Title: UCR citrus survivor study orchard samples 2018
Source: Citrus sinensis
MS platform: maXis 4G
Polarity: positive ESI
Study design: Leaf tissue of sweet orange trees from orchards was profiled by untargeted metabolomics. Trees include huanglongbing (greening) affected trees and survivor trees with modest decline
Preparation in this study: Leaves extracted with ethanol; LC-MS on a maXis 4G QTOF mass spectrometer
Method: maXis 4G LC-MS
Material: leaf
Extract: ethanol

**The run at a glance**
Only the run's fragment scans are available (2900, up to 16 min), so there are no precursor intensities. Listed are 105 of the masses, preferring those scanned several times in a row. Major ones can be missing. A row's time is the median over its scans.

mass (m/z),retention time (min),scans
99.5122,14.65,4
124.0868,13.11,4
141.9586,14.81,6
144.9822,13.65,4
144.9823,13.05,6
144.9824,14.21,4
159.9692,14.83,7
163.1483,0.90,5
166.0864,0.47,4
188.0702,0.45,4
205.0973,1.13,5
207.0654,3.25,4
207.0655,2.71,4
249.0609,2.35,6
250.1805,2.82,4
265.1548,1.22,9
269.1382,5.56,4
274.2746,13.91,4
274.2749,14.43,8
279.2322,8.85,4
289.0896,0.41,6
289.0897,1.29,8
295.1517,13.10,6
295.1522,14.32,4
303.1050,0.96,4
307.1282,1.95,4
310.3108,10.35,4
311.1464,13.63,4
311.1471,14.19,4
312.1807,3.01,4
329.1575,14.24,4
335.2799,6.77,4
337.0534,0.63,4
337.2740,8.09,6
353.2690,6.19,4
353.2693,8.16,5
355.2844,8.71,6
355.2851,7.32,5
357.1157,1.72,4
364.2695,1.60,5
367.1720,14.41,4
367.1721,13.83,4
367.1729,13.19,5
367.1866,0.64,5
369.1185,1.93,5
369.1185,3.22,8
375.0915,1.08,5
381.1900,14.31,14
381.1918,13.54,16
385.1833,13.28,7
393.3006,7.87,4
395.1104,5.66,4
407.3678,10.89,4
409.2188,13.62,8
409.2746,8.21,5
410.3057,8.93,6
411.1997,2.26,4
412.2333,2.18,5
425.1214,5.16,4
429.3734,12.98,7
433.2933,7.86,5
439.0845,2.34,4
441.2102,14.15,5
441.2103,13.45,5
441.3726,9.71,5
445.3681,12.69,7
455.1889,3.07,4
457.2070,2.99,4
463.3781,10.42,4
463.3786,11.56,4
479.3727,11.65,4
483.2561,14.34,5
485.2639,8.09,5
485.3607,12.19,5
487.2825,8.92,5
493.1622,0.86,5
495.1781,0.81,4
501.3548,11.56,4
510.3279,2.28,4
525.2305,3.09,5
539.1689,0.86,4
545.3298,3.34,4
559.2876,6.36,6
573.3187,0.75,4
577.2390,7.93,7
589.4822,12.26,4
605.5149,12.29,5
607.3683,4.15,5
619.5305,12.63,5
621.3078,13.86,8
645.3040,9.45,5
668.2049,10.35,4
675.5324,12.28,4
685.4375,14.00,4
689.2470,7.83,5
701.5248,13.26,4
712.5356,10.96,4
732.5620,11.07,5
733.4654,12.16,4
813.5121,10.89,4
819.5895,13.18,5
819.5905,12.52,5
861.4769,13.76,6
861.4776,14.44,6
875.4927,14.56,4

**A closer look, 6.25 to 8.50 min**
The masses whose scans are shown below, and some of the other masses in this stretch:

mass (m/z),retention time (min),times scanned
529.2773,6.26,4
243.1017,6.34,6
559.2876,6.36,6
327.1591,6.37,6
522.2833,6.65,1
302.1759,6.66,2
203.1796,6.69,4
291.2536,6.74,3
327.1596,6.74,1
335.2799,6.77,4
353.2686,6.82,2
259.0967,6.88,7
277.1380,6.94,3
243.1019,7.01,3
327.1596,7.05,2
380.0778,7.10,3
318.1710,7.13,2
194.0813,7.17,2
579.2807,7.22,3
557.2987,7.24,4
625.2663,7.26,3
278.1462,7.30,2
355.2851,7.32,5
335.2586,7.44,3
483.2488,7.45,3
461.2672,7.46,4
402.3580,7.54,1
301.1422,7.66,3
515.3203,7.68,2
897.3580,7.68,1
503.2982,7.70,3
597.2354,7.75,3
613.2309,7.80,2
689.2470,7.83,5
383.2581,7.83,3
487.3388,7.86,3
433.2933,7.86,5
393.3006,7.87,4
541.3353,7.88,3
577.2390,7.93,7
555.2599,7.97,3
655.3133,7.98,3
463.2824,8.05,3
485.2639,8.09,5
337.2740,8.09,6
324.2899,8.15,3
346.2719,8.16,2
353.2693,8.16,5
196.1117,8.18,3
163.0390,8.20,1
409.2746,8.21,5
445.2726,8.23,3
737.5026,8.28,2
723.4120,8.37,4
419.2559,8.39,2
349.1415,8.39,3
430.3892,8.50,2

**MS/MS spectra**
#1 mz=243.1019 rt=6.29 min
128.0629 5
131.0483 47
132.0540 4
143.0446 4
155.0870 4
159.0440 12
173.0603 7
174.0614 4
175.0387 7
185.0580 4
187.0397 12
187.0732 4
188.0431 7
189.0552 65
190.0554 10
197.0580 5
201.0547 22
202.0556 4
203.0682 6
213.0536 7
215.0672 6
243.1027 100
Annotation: The ion is C15H15O3+. Class: Coumarins and derivatives.
Fragment ions:
- 243.1027 C15H15O3+ (precursor)
- 213.0536 C13H9O3+
- 201.0547 C12H9O3+
- 189.0552 C11H9O3+
- 187.0397 C11H7O3+
- 175.0387 C10H7O3+
- 173.0603 C11H9O2+
- 159.0440 C10H7O2+
- 131.0483 C9H7O+

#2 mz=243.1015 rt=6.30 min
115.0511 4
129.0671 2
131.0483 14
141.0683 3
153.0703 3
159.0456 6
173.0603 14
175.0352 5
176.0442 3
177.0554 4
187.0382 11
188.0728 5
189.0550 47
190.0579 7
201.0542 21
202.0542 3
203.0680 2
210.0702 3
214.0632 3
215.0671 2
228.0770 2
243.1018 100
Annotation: The ion is C15H15O3+. Class: Coumarins and derivatives.
Fragment ions:
- 243.1018 C15H15O3+ (precursor)
- 201.0542 C12H9O3+
- 189.0550 C11H9O3+
- 187.0382 C11H7O3+
- 177.0554 C10H9O3+
- 173.0603 C11H9O2+
- 153.0703 C12H9+
- 131.0483 C9H7O+

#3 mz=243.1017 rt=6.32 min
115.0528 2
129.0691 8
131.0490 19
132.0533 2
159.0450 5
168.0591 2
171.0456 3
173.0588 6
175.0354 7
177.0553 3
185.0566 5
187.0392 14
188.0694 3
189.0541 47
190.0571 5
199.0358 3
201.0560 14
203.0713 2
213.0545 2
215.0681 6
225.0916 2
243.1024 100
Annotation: The ion is C15H15O3+. Class: Coumarins and derivatives.
Fragment ions:
- 243.1024 C15H15O3+ (precursor)
- 225.0916 C15H13O2+
- 213.0545 C13H9O3+
- 203.0713 C12H11O3+
- 189.0541 C11H9O3+
- 187.0392 C11H7O3+
- 177.0553 C10H9O3+
- 173.0588 C11H9O2+
- 159.0450 C10H7O2+
- 131.0490 C9H7O+
- 129.0691 C10H9+

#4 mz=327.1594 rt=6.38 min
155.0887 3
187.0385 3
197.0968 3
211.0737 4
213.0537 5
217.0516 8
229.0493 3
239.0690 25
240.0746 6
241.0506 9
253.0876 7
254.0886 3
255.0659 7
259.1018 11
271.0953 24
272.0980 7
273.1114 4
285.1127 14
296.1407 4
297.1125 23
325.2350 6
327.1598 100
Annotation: Ion C20H23O4+, likely [M+H]+ of C20H22O4; structure open.
Fragment ions:
- 327.1598 C20H23O4+ (precursor)
- 297.1125 C18H17O4+
- 296.1407 C19H20O3+•
- 285.1127 C17H17O4+
- 273.1114 C16H17O4+
- 271.0953 C16H15O4+
- 255.0659 C15H11O4+
- 241.0506 C14H9O4+
- 239.0690 C15H11O3+
- 229.0493 C13H9O4+
- 213.0537 C13H9O3+
- 197.0968 C14H13O+
- 187.0385 C11H7O3+
Chance of each structure for C20H22O4 [M+H]+:
- Dentatin, C=CC(C)(C)c1c2c(c(OC)c3ccc(=O)oc13)C=CC(C)(C)O2: 0.29
- C=CC(C)(C)c1c(OC)c2c(c3ccc(=O)oc13)OC(C)(C)C=C2: 0.17
- not listed: 0.54

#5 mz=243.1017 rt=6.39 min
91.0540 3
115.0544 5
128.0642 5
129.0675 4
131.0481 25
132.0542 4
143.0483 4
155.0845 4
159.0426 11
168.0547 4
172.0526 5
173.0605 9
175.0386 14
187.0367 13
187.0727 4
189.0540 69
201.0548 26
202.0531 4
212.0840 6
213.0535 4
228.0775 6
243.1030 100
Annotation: The ion is C15H15O3+. Class: Coumarins and derivatives.
Fragment ions:
- 243.1030 C15H15O3+ (precursor)
- 213.0535 C13H9O3+
- 201.0548 C12H9O3+
- 189.0540 C11H9O3+
- 175.0386 C10H7O3+
- 173.0605 C11H9O2+
- 143.0483 C10H7O+
- 131.0481 C9H7O+
- 115.0544 C9H7+
- 91.0540 C7H7+

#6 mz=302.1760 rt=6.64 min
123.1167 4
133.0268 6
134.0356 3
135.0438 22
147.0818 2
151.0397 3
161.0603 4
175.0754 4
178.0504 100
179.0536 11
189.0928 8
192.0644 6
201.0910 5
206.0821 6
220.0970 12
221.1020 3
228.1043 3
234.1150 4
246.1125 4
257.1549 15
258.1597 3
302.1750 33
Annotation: Ion C18H24NO3+, likely [M+H]+ of C18H23NO3; structure open. Class: Prenol lipids.
Fragment ions:
- 302.1750 C18H24NO3+ (precursor)
- 257.1549 C17H21O2+
- 246.1125 C14H16NO3+
- 220.0970 C12H14NO3+
- 206.0821 C11H12NO3+
- 201.0910 C13H13O2+
- 178.0504 C9H8NO3+
- 135.0438 C8H7O2+
- 123.1167 C9H15+

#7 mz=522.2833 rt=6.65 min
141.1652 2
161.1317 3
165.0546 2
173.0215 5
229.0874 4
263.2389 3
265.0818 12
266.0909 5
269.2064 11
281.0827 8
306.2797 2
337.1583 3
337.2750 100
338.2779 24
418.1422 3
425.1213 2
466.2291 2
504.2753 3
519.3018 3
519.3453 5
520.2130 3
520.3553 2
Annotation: Best ion formula, uncertain: C24H45NO9P+. This scan alone may not settle the call.
Fragment ions:
- 337.2750 C21H37O3+
- 173.0215 C3H10O6P+

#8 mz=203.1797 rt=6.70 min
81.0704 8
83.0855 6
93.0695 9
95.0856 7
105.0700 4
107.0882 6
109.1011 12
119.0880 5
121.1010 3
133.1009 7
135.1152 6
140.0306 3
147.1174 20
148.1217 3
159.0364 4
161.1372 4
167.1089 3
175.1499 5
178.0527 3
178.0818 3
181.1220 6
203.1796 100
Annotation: The ion is C15H23+.
Fragment ions:
- 203.1796 C15H23+ (precursor)
- 147.1174 C11H15+
- 133.1009 C10H13+
- 121.1010 C9H13+
- 109.1011 C8H13+
- 105.0700 C8H9+
- 95.0856 C7H11+
- 93.0695 C7H9+
- 83.0855 C6H11+
- 81.0704 C6H9+
Chance of each structure for C15H24O [M+H-H2O]+:
- C=C1CCC(C(C)C)=CC2C1CCC2(C)O: 0.18
- not listed: 0.82

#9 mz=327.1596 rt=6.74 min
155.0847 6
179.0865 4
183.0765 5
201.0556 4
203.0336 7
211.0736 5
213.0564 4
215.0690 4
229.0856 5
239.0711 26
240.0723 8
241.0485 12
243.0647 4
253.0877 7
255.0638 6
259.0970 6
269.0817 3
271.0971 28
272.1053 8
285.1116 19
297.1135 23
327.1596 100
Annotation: The ion is C20H23O4+.
Fragment ions:
- 327.1596 C20H23O4+ (precursor)
- 297.1135 C18H17O4+
- 285.1116 C17H17O4+
- 272.1053 C16H16O4+•
- 271.0971 C16H15O4+
- 269.0817 C16H13O4+
- 259.0970 C15H15O4+
- 243.0647 C14H11O4+
- 241.0485 C14H9O4+
- 239.0711 C15H11O3+
- 229.0856 C14H13O3+
- 203.0336 C11H7O4+
- 201.0556 C12H9O3+
- 155.0847 C12H11+

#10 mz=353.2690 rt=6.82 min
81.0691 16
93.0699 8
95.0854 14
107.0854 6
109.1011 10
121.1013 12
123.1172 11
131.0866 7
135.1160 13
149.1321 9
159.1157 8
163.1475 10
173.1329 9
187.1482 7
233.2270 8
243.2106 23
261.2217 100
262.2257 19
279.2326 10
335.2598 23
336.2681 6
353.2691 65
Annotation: The ion is C21H37O4+.
Fragment ions:
- 353.2691 C21H37O4+ (precursor)
- 335.2598 C21H35O3+
- 279.2326 C18H31O2+
- 261.2217 C18H29O+
- 243.2106 C18H27+
- 233.2270 C17H29+
- 187.1482 C14H19+
- 173.1329 C13H17+
- 163.1475 C12H19+
- 149.1321 C11H17+
- 135.1160 C10H15+
- 123.1172 C9H15+
- 121.1013 C9H13+
- 109.1011 C8H13+
- 107.0854 C8H11+
- 95.0854 C7H11+
- 93.0699 C7H9+
- 81.0691 C6H9+

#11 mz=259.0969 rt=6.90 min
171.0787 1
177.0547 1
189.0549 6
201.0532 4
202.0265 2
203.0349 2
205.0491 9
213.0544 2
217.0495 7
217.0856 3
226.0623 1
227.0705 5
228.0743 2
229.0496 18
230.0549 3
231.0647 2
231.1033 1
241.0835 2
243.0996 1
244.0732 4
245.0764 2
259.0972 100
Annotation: The ion is C15H15O4+. Class: Coumarins and derivatives.
Fragment ions:
- 259.0972 C15H15O4+ (precursor)
- 244.0732 C14H12O4+•
- 231.0647 C13H11O4+
- 229.0496 C13H9O4+
- 227.0705 C14H11O3+
- 217.0856 C13H13O3+
- 217.0495 C12H9O4+
- 213.0544 C13H9O3+
- 205.0491 C11H9O4+
- 203.0349 C11H7O4+
- 202.0265 C11H6O4+•
- 189.0549 C11H9O3+
- 177.0547 C10H9O3+

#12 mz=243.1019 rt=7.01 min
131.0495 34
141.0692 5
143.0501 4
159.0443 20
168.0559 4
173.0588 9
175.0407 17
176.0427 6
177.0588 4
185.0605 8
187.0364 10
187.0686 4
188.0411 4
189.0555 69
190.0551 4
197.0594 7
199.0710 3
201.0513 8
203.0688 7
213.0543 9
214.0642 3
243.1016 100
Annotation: The ion is C15H15O3+.
Fragment ions:
- 243.1016 C15H15O3+ (precursor)
- 213.0543 C13H9O3+
- 197.0594 C13H9O2+
- 189.0555 C11H9O3+
- 185.0605 C12H9O2+
- 173.0588 C11H9O2+
- 159.0443 C10H7O2+
- 143.0501 C10H7O+
- 141.0692 C11H9+
- 131.0495 C9H7O+

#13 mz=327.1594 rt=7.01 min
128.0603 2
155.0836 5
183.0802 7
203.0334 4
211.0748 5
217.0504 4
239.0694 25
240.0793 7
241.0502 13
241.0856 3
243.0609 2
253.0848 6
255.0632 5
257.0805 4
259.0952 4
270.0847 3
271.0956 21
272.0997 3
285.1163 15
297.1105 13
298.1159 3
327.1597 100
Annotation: Ion C20H23O4+, likely [M+H]+ of C20H22O4; structure open.
Fragment ions:
- 327.1597 C20H23O4+ (precursor)
- 271.0956 C16H15O4+
- 259.0952 C15H15O4+
- 257.0805 C15H13O4+
- 253.0848 C16H13O3+
- 241.0502 C14H9O4+
- 240.0793 C15H12O3+•
- 239.0694 C15H11O3+
- 217.0504 C12H9O4+
- 211.0748 C14H11O2+
- 203.0334 C11H7O4+
- 183.0802 C13H11O+
Chance of each structure for C20H22O4 [M+H]+:
- Dentatin, C=CC(C)(C)c1c2c(c(OC)c3ccc(=O)oc13)C=CC(C)(C)O2: 0.29
- C=CC(C)(C)c1c(OC)c2c(c3ccc(=O)oc13)OC(C)(C)C=C2: 0.17
- not listed: 0.54

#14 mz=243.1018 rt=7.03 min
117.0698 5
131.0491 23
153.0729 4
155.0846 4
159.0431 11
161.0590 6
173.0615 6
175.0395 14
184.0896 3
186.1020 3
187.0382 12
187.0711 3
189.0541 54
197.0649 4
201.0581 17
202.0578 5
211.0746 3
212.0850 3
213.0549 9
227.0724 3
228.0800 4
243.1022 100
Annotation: The ion is C15H15O3+. Class: Coumarins and derivatives.
Fragment ions:
- 243.1022 C15H15O3+ (precursor)
- 213.0549 C13H9O3+
- 211.0746 C14H11O2+
- 189.0541 C11H9O3+
- 187.0382 C11H7O3+
- 175.0395 C10H7O3+
- 161.0590 C10H9O2+
- 159.0431 C10H7O2+
- 155.0846 C12H11+
- 131.0491 C9H7O+
- 117.0698 C9H9+

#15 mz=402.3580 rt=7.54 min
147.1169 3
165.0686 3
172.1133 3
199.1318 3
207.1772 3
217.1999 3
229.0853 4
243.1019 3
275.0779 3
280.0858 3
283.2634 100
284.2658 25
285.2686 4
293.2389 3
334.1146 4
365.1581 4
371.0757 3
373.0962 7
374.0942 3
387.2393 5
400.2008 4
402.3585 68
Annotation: Best ion formula, uncertain: C23H48NO4+.
Fragment ions:
- 402.3585 C23H48NO4+ (precursor)
- 283.2634 C18H35O2+

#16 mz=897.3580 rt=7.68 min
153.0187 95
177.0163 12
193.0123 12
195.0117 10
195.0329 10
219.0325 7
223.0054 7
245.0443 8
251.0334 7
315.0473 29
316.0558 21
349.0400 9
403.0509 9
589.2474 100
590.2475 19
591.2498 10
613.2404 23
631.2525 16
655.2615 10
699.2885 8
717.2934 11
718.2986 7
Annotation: Precursor loses C6H12O6 to 717.2934. No confident formula. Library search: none.

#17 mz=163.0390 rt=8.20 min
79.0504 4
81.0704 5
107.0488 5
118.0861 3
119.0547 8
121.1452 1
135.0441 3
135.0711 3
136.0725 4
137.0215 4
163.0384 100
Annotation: Best ion formula, uncertain: C9H7O3+.

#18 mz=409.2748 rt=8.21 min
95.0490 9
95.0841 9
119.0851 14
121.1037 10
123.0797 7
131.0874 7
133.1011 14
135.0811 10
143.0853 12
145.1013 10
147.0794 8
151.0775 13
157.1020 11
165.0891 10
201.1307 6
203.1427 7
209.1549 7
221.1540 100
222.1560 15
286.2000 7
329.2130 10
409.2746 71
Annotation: The ion is C27H37O3+.
Fragment ions:
- 409.2746 C27H37O3+ (precursor)
- 221.1540 C14H21O2+
- 203.1427 C14H19O+
- 157.1020 C12H13+
- 145.1013 C11H13+
- 143.0853 C11H11+
- 135.0811 C9H11O+
- 133.1011 C10H13+
- 123.0797 C8H11O+
- 119.0851 C9H11+
- 95.0490 C6H7O+

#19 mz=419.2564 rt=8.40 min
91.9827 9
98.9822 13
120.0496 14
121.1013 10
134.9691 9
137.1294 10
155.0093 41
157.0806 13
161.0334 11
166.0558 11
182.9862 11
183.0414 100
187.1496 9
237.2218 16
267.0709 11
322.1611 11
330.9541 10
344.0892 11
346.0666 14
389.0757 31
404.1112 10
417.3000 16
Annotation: Best ion formula, uncertain: C21H40O6P+.

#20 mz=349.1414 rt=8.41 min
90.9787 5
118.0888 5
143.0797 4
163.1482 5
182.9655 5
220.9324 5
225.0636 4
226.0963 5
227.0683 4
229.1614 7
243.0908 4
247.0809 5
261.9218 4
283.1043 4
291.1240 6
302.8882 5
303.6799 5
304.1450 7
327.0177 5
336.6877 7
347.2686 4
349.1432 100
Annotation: Best ion formula, uncertain: C20H22NaO4+. This scan alone may not settle the call.

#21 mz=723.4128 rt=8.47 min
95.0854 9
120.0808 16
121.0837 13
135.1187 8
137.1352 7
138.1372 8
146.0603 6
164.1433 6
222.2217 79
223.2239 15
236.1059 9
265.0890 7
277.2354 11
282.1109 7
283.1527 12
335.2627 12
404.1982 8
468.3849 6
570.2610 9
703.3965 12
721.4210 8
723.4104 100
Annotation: Level 4: C41H51FN8O3 | [M+H]+.
Fragment ions:
- 723.4104 C41H52FN8O3+ (precursor)
- 570.2610 C31H33FN7O3+
- 283.1527 C11H19N6O3+
- 277.2354 C11H29N6O2+
- 265.0890 C15H10FN4+
- 222.2217 C15H28N+
- 164.1433 C11H18N+
- 135.1187 C7H16FO+
- 120.0808 C8H10N+
- 95.0854 C7H11+

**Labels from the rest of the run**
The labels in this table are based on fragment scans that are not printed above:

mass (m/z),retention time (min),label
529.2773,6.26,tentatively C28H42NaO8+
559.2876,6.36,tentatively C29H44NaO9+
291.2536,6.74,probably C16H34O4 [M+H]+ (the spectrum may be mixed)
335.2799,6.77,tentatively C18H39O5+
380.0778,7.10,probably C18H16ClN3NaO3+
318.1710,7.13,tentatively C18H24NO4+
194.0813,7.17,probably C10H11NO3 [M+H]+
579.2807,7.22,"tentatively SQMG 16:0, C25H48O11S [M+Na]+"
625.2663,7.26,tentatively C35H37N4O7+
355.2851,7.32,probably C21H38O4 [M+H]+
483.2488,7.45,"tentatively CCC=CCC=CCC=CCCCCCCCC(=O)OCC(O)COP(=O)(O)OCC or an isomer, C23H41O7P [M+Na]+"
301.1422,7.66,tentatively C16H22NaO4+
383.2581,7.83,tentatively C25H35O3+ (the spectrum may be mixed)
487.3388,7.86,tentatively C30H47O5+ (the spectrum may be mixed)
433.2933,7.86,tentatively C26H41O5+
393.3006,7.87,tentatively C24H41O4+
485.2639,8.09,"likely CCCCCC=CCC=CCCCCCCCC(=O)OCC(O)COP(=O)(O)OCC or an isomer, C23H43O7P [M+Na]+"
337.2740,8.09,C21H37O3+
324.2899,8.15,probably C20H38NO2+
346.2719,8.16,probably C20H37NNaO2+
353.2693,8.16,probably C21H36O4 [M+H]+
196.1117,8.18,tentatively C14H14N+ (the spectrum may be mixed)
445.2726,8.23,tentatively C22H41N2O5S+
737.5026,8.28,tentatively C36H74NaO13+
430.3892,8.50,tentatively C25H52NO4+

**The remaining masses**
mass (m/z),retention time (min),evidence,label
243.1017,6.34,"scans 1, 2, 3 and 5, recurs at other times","C15H15O3+ (perhaps background, or a peak's tail)"
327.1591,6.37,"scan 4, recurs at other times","probably C20H22O4 [M+H]+ (perhaps background, or a peak's tail)"
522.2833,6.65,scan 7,tentatively C24H45NO9P+
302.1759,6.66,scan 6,probably C18H23NO3 [M+H]+
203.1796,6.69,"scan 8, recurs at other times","C15H23+ (perhaps background, or a peak's tail)"
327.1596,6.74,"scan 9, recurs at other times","C20H23O4+ (perhaps background, or a peak's tail)"
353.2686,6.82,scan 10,C21H37O4+
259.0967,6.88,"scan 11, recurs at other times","C15H15O4+ (perhaps background, or a peak's tail)"
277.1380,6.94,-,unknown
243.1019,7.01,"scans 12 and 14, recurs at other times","C15H15O3+ (perhaps background, or a peak's tail)"
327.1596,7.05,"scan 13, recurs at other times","probably C20H22O4 [M+H]+ (perhaps background, or a peak's tail)"
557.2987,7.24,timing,probably [M+H]+ of the molecule that gives 579.2807 (tentatively SQMG 16:0)
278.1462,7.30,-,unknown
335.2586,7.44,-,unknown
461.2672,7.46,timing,probably [M+H]+ of the molecule that gives 483.2488 (tentatively CCC=CCC=CCC=CCCCCCCCC(=O)OCC(O)COP(=O)(O)OCC or an isomer)
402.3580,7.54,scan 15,tentatively C23H48NO4+
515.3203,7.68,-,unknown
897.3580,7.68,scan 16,unknown
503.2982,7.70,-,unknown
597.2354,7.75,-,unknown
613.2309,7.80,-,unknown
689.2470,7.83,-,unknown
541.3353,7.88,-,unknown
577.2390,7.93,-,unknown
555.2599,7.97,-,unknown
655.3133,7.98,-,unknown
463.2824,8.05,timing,probably [M+H]+ of the molecule that gives 485.2639 (likely CCCCCC=CCC=CCCCCCCCC(=O)OCC(O)COP(=O)(O)OCC or an isomer)
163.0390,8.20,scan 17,tentatively C9H7O3+
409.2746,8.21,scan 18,C27H37O3+
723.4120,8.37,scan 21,probably C41H51FN8O3 [M+H]+
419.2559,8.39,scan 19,tentatively C21H40O6P+
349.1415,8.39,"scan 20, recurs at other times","tentatively C20H22NaO4+ (perhaps background, or a peak's tail)"

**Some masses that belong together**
- At 7.22 min, 2 masses probably come from one molecule, tentatively SQMG 16:0 (C25H48O11S): 579.2807 [M+Na]+ and 557.2987 [M+H]+.
- At 7.45 min, 2 masses probably come from one molecule, tentatively CCC=CCC=CCC=CCCCCCCCC(=O)OCC(O)COP(=O)(O)OCC or an isomer (C23H41O7P): 483.2488 [M+Na]+ and 461.2672 [M+H]+.
- At 8.09 min, 2 masses probably come from one molecule, likely CCCCCC=CCC=CCCCCCCCC(=O)OCC(O)COP(=O)(O)OCC or an isomer (C23H43O7P): 485.2639 [M+Na]+ and 463.2824 [M+H]+.